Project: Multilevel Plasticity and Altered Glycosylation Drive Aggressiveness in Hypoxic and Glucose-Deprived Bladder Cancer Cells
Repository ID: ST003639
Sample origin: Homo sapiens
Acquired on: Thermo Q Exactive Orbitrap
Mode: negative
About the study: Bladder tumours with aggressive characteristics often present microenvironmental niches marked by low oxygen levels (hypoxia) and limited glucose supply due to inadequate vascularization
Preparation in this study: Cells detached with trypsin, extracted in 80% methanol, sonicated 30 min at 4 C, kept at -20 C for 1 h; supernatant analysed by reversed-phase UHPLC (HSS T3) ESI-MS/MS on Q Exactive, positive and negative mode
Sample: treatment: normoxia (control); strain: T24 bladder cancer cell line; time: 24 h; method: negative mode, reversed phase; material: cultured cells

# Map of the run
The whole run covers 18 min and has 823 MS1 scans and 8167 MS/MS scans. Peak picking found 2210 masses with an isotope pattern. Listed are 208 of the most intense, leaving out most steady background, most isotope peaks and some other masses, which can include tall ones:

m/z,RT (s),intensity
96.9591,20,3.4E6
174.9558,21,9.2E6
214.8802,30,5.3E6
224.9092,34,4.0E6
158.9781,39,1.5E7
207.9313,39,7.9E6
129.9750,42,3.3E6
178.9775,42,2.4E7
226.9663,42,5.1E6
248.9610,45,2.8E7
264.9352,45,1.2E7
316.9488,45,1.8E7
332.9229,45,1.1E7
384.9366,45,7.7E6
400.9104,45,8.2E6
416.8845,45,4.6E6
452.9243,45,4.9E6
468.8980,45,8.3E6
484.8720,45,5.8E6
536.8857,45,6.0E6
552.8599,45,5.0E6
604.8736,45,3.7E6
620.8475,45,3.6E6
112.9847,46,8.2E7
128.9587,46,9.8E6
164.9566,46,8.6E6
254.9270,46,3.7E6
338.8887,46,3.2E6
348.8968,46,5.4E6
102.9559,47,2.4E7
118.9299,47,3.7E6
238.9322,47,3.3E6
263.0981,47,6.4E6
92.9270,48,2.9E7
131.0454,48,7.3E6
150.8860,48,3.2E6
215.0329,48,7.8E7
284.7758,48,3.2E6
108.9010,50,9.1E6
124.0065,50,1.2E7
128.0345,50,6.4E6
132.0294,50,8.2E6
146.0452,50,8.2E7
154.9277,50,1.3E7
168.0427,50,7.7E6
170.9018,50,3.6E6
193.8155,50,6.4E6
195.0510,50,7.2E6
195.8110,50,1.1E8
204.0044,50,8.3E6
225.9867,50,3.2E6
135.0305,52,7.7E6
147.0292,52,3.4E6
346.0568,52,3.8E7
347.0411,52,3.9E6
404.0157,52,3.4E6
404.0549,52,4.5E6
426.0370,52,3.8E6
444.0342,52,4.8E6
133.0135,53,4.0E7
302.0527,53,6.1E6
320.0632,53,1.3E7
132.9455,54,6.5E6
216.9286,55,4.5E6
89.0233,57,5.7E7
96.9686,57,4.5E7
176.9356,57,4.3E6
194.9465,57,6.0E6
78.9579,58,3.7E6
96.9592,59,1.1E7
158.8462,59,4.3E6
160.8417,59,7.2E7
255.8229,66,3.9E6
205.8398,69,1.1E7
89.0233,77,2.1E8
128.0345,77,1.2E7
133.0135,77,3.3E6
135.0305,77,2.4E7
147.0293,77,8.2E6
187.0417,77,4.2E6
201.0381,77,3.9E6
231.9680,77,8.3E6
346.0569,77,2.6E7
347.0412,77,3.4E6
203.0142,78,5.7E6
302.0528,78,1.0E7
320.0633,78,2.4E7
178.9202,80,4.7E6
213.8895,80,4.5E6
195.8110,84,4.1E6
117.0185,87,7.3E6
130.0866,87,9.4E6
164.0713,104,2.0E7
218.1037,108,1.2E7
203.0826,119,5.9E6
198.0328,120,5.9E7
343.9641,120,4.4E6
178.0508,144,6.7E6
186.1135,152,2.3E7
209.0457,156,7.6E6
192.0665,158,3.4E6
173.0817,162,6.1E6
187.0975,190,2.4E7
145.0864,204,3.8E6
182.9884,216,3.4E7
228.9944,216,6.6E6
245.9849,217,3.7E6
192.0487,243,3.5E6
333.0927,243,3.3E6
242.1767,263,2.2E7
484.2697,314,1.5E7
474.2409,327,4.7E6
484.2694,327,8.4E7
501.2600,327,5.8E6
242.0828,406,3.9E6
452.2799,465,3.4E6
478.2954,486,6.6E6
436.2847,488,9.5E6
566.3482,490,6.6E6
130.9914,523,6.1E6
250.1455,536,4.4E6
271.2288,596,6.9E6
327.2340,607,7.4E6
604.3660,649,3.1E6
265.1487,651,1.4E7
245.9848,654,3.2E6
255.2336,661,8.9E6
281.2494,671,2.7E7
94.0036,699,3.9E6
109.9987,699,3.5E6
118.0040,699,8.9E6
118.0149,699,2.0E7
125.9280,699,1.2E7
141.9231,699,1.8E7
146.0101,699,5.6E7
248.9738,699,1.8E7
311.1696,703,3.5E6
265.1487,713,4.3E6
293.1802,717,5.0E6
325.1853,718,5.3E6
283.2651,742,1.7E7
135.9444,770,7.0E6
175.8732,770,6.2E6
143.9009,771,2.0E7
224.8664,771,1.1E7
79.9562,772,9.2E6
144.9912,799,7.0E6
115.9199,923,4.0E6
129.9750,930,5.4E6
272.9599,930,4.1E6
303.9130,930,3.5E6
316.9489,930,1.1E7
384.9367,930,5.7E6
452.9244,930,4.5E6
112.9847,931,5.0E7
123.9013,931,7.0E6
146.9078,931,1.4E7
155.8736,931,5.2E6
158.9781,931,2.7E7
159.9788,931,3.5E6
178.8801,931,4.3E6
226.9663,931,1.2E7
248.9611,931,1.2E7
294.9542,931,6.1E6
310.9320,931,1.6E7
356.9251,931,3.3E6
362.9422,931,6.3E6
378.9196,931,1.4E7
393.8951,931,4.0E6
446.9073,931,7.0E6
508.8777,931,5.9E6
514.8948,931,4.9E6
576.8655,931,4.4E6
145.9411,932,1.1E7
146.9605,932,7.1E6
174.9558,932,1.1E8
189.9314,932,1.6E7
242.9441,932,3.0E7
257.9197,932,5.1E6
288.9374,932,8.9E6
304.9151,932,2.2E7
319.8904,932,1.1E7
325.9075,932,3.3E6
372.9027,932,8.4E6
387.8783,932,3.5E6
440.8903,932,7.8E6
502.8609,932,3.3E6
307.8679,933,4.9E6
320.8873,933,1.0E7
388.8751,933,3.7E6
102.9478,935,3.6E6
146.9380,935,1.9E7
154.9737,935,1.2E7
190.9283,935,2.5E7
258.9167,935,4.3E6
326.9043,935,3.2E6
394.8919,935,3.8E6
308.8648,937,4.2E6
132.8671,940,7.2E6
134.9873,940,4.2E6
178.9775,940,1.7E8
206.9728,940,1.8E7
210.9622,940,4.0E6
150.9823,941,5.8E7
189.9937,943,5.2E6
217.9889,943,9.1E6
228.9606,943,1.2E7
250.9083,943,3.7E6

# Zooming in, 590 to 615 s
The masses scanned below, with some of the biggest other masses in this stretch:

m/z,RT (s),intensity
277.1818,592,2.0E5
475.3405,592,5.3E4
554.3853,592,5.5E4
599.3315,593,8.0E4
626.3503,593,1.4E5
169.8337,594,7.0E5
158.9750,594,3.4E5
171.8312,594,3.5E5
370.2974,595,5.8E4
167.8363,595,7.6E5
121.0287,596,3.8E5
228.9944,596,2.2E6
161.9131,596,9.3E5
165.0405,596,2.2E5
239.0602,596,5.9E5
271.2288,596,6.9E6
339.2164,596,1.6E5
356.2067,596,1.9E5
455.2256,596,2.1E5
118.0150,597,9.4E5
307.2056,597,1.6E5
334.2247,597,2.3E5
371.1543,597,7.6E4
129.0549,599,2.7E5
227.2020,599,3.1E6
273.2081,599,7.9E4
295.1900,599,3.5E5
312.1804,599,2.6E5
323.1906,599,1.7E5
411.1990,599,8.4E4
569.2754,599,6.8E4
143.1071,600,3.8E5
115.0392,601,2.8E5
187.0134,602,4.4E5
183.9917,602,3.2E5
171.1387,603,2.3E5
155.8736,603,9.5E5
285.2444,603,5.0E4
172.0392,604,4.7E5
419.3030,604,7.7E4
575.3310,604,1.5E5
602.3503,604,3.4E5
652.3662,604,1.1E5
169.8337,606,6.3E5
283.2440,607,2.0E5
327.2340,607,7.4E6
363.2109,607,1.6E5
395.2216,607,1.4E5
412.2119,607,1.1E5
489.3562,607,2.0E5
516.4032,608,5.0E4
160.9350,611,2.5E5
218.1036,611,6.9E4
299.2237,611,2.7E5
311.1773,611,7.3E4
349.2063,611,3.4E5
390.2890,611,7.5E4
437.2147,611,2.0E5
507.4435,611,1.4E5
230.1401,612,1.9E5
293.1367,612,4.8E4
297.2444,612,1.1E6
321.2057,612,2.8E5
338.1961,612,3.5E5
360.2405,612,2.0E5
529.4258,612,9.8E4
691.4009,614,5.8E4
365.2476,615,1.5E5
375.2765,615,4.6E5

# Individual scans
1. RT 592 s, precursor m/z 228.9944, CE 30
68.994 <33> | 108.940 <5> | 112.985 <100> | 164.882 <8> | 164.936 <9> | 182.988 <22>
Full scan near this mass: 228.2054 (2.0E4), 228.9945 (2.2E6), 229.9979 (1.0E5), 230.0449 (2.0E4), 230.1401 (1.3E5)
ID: Ion formula C4H3F6O4-; adduct and structure open. (p = 0.99). Class: Organooxygen compounds.
Annotated peaks:
  182.988 C3HF6O2-
  112.985 C2F3O2-
  68.994 CF3-

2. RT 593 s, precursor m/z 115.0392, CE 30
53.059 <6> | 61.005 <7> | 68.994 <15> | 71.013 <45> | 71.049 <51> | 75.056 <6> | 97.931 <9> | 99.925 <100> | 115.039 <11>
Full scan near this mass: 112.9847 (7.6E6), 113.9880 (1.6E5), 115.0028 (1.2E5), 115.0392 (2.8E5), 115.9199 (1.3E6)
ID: Ion formula C5H7O3-; adduct and structure open. The spectrum may be mixed.

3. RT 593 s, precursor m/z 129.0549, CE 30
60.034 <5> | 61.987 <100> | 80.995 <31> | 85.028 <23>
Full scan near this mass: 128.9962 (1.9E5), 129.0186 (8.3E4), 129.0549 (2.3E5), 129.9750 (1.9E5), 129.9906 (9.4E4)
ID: Tentative composition C6H9O3-. This scan alone may not settle the call. Some main peaks are unassigned, so the spectrum may be mixed. The spectrum may be mixed.

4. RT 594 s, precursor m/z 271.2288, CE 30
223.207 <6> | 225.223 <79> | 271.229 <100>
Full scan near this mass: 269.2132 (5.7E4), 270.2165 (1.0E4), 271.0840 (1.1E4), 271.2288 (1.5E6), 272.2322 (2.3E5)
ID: Ion formula C16H31O3-; adduct and structure open. (p = 1.00). Class: Fatty Acyls.
Annotated peaks:
  271.229 C16H31O3- (precursor)
  225.223 C15H29O-
  223.207 C15H27O-

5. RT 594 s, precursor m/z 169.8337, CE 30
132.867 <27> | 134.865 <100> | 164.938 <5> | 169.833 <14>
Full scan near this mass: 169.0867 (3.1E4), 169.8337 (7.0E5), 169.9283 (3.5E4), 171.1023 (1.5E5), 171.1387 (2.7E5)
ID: Reads as inorganic or metal-containing ion. (p = 0.65)

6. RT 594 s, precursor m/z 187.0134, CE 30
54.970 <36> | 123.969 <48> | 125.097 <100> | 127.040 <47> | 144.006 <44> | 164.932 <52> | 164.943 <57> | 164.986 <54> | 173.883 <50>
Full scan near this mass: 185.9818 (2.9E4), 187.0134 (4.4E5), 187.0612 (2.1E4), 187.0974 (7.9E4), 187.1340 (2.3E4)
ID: Reads as inorganic or metal-containing ion. (p = 0.65)

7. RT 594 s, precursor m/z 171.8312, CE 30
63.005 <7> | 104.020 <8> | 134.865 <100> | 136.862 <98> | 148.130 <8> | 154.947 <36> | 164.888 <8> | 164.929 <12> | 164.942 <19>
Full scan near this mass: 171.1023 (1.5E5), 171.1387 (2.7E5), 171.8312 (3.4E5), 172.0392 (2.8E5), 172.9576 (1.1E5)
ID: Reads as inorganic or metal-containing ion. This scan alone may not settle the call. (p = 0.78) The spectrum may be mixed.

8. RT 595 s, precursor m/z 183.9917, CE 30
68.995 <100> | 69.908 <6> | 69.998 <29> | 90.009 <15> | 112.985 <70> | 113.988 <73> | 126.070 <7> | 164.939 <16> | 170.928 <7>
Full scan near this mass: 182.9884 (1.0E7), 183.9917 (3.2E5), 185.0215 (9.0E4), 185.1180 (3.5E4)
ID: Ion formula C3HF6O2-; adduct and structure open. (p = 0.95) Class: Organooxygen compounds. The selected precursor is its M+1 isotope peak.

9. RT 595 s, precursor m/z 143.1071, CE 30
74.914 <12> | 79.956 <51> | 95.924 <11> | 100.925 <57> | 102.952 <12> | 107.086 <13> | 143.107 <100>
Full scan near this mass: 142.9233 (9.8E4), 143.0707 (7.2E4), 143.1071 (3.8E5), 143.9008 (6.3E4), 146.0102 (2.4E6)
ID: Reads as inorganic or metal-containing ion. This scan alone may not settle the call. (p = 0.78)

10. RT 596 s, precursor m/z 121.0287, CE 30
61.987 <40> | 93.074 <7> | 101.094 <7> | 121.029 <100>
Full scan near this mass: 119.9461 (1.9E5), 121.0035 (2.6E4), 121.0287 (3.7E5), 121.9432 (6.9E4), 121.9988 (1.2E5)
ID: Tentative composition C7H5O2-. May be an in-source fragment.

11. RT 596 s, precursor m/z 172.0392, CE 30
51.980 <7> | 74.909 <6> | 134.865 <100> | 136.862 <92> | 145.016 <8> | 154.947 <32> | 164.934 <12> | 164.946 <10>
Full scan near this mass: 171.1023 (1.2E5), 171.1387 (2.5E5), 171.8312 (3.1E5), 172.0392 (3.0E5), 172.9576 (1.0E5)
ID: Reads as inorganic or metal-containing ion. (p = 0.80) The spectrum may be mixed.

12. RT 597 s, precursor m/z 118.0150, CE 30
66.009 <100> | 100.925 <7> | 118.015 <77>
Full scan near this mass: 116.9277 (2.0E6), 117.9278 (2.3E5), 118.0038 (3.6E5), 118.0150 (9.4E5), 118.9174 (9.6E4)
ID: Tentative composition C3H4NO4-. This scan alone may not settle the call.

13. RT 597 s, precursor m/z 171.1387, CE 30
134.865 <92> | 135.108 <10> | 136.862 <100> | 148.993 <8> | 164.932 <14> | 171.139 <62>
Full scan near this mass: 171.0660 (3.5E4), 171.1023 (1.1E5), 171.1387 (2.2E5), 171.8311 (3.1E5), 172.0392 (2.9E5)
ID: Tentative composition C10H19O2-. This scan alone may not settle the call. Some main peaks are unassigned, so the spectrum may be mixed. The spectrum may be mixed.

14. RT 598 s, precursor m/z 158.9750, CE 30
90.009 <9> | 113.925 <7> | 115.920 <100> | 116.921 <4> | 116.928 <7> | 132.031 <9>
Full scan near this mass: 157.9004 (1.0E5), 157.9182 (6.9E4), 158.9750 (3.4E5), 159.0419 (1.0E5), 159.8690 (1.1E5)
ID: Reads as inorganic or metal-containing ion. (p = 0.80)

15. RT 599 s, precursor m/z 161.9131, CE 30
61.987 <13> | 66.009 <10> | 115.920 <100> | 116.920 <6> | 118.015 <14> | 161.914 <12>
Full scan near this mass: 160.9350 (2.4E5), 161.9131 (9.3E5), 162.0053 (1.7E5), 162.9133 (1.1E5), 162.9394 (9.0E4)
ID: Reads as inorganic or metal-containing ion. (p = 0.80)

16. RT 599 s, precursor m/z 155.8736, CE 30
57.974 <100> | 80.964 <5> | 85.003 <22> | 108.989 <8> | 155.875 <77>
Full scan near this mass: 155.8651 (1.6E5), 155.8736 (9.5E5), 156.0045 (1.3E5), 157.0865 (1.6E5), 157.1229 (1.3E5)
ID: Reads as inorganic or metal-containing ion. This scan alone may not settle the call. (p = 0.74)

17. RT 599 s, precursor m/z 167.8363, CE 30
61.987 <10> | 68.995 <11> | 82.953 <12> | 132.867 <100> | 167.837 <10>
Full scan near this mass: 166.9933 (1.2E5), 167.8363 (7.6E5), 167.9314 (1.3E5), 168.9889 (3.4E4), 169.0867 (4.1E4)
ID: Reads as inorganic or metal-containing ion. (p = 0.80)

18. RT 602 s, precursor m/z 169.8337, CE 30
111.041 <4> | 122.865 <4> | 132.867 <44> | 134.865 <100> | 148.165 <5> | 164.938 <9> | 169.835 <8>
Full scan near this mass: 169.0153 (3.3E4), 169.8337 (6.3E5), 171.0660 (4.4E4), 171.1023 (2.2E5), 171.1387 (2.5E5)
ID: Reads as inorganic or metal-containing ion. (p = 0.65)

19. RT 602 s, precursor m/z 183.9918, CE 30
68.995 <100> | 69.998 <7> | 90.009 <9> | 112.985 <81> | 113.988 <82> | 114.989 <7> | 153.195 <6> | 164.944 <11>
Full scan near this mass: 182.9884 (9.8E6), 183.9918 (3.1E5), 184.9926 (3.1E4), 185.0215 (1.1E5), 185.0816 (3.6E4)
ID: Ion formula C3HF6O2-; adduct and structure open. (p = 0.95) Class: Organooxygen compounds. The selected precursor is its M+1 isotope peak.

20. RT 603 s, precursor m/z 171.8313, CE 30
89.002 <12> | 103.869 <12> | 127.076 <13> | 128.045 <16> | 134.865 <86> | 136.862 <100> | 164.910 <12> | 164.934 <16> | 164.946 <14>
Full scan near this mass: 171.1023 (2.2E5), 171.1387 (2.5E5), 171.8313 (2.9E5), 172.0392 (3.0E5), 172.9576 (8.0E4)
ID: Reads as inorganic or metal-containing ion. (p = 0.65) The spectrum may be mixed.

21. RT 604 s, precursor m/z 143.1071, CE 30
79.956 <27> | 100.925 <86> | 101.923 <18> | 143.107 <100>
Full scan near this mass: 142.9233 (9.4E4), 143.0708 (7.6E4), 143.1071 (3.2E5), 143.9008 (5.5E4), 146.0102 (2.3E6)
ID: Reads as inorganic or metal-containing ion. This scan alone may not settle the call. (p = 0.78)

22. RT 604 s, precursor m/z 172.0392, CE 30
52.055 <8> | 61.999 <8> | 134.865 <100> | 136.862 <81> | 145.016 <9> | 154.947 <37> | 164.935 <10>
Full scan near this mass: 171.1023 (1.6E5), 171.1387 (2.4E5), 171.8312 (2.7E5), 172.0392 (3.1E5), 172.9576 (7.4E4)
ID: Reads as inorganic or metal-containing ion. (p = 0.80) The spectrum may be mixed.

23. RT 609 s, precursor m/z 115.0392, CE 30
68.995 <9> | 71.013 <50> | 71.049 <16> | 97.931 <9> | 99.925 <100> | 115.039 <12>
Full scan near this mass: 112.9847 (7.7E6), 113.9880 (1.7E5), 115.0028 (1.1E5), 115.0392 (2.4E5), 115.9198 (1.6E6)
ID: Ion formula C5H7O3-; adduct and structure open. The spectrum may be mixed.

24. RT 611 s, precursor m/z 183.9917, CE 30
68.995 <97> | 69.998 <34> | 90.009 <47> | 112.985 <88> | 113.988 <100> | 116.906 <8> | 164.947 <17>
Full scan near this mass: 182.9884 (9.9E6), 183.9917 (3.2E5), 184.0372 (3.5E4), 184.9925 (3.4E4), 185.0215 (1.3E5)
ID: Ion formula C3HF6O2-; adduct and structure open. The selected precursor is its M+1 isotope peak.

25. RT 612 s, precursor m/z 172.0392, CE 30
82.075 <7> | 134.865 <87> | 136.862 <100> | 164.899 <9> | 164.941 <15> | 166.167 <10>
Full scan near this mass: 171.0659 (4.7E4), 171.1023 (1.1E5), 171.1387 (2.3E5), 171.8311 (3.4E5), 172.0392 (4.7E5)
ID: Reads as inorganic or metal-containing ion. This scan alone may not settle the call. (p = 0.78)

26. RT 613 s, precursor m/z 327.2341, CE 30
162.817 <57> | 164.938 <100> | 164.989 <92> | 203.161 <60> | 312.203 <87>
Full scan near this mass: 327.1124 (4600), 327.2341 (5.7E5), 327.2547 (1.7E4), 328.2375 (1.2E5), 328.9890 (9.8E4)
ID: Ion formula C22H31O2-; adduct and structure open. This scan alone may not settle the call. Some main peaks are unassigned, so the spectrum may be mixed.

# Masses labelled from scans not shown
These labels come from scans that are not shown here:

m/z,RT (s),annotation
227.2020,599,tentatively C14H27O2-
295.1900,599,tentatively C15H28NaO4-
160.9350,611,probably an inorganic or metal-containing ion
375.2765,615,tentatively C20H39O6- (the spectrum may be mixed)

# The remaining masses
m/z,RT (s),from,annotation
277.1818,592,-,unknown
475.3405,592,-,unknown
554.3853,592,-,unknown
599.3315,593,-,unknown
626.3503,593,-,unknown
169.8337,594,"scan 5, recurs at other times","probably an inorganic or metal-containing ion (perhaps background, or a peak's tail)"
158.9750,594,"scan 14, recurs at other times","probably an inorganic or metal-containing ion (perhaps background, or a peak's tail)"
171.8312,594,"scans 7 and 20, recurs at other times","probably an inorganic or metal-containing ion (perhaps background, or a peak's tail)"
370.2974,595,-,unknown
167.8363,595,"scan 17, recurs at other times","probably an inorganic or metal-containing ion (perhaps background, or a peak's tail)"
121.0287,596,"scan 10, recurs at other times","tentatively C7H5O2- (perhaps background, or a peak's tail)"
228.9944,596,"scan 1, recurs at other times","C4H3F6O4- (perhaps background, or a peak's tail)"
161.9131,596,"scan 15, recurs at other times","probably an inorganic or metal-containing ion (perhaps background, or a peak's tail)"
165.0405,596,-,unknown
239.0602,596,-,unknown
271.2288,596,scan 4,"C16H31O3-, which with 307.2056, 334.2247 and 339.2164 fits [M-H]- of C16H32O3"
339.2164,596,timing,probably [M-H+HCOONa]- of the molecule that gives 271.2288 (C16H32O3)
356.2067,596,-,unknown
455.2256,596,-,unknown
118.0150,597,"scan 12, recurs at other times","tentatively C3H4NO4- (perhaps background, or a peak's tail)"
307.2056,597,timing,probably [M+Cl]- of the molecule that gives 271.2288 (C16H32O3)
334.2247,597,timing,probably [M+NO3]- of the molecule that gives 271.2288 (C16H32O3)
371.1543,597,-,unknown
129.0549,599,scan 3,tentatively C6H9O3- (the spectrum may be mixed)
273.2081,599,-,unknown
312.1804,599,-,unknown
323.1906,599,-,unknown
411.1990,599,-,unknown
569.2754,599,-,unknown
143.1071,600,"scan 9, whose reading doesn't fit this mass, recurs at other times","unknown (perhaps background, or a peak's tail)"
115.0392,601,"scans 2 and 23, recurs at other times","probably C5H7O3- (the spectrum may be mixed) (perhaps background, or a peak's tail)"
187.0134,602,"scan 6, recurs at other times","probably an inorganic or metal-containing ion (perhaps background, or a peak's tail)"
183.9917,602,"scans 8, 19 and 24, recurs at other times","perhaps an isotope peak of C3HF6O2- (perhaps background, or a peak's tail)"
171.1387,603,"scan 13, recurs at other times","tentatively C10H19O2- (the spectrum may be mixed) (perhaps background, or a peak's tail)"
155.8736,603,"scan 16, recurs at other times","probably an inorganic or metal-containing ion (perhaps background, or a peak's tail)"
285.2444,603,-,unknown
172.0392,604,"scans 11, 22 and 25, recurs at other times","probably an inorganic or metal-containing ion (perhaps background, or a peak's tail)"
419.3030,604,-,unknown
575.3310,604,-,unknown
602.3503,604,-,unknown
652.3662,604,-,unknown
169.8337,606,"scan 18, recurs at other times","probably an inorganic or metal-containing ion (perhaps background, or a peak's tail)"
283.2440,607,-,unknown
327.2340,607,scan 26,"probably C22H31O2- (the spectrum may be mixed), which with 363.2109 and 395.2216 fits [M-H]- of C22H32O2"
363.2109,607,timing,probably [M+Cl]- of the molecule that gives 327.2340 (C22H32O2)
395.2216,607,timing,probably [M-H+HCOONa]- of the molecule that gives 327.2340 (C22H32O2)
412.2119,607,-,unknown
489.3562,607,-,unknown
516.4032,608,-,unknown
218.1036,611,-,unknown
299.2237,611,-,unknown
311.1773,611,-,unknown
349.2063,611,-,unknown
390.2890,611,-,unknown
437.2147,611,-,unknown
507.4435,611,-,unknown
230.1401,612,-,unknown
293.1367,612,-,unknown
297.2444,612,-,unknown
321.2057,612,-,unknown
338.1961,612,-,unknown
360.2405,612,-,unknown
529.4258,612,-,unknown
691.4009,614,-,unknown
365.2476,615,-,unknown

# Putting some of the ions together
- At 596 s, 4 masses probably come from one molecule, C16H32O3: 271.2288 [M-H]-, 307.2056 [M+Cl]-, 334.2247 [M+NO3]- and 339.2164 [M-H+HCOONa]-.
- At 607 s, 3 masses probably come from one molecule, C22H32O2: 327.2340 [M-H]-, 363.2109 [M+Cl]- and 395.2216 [M-H+HCOONa]-.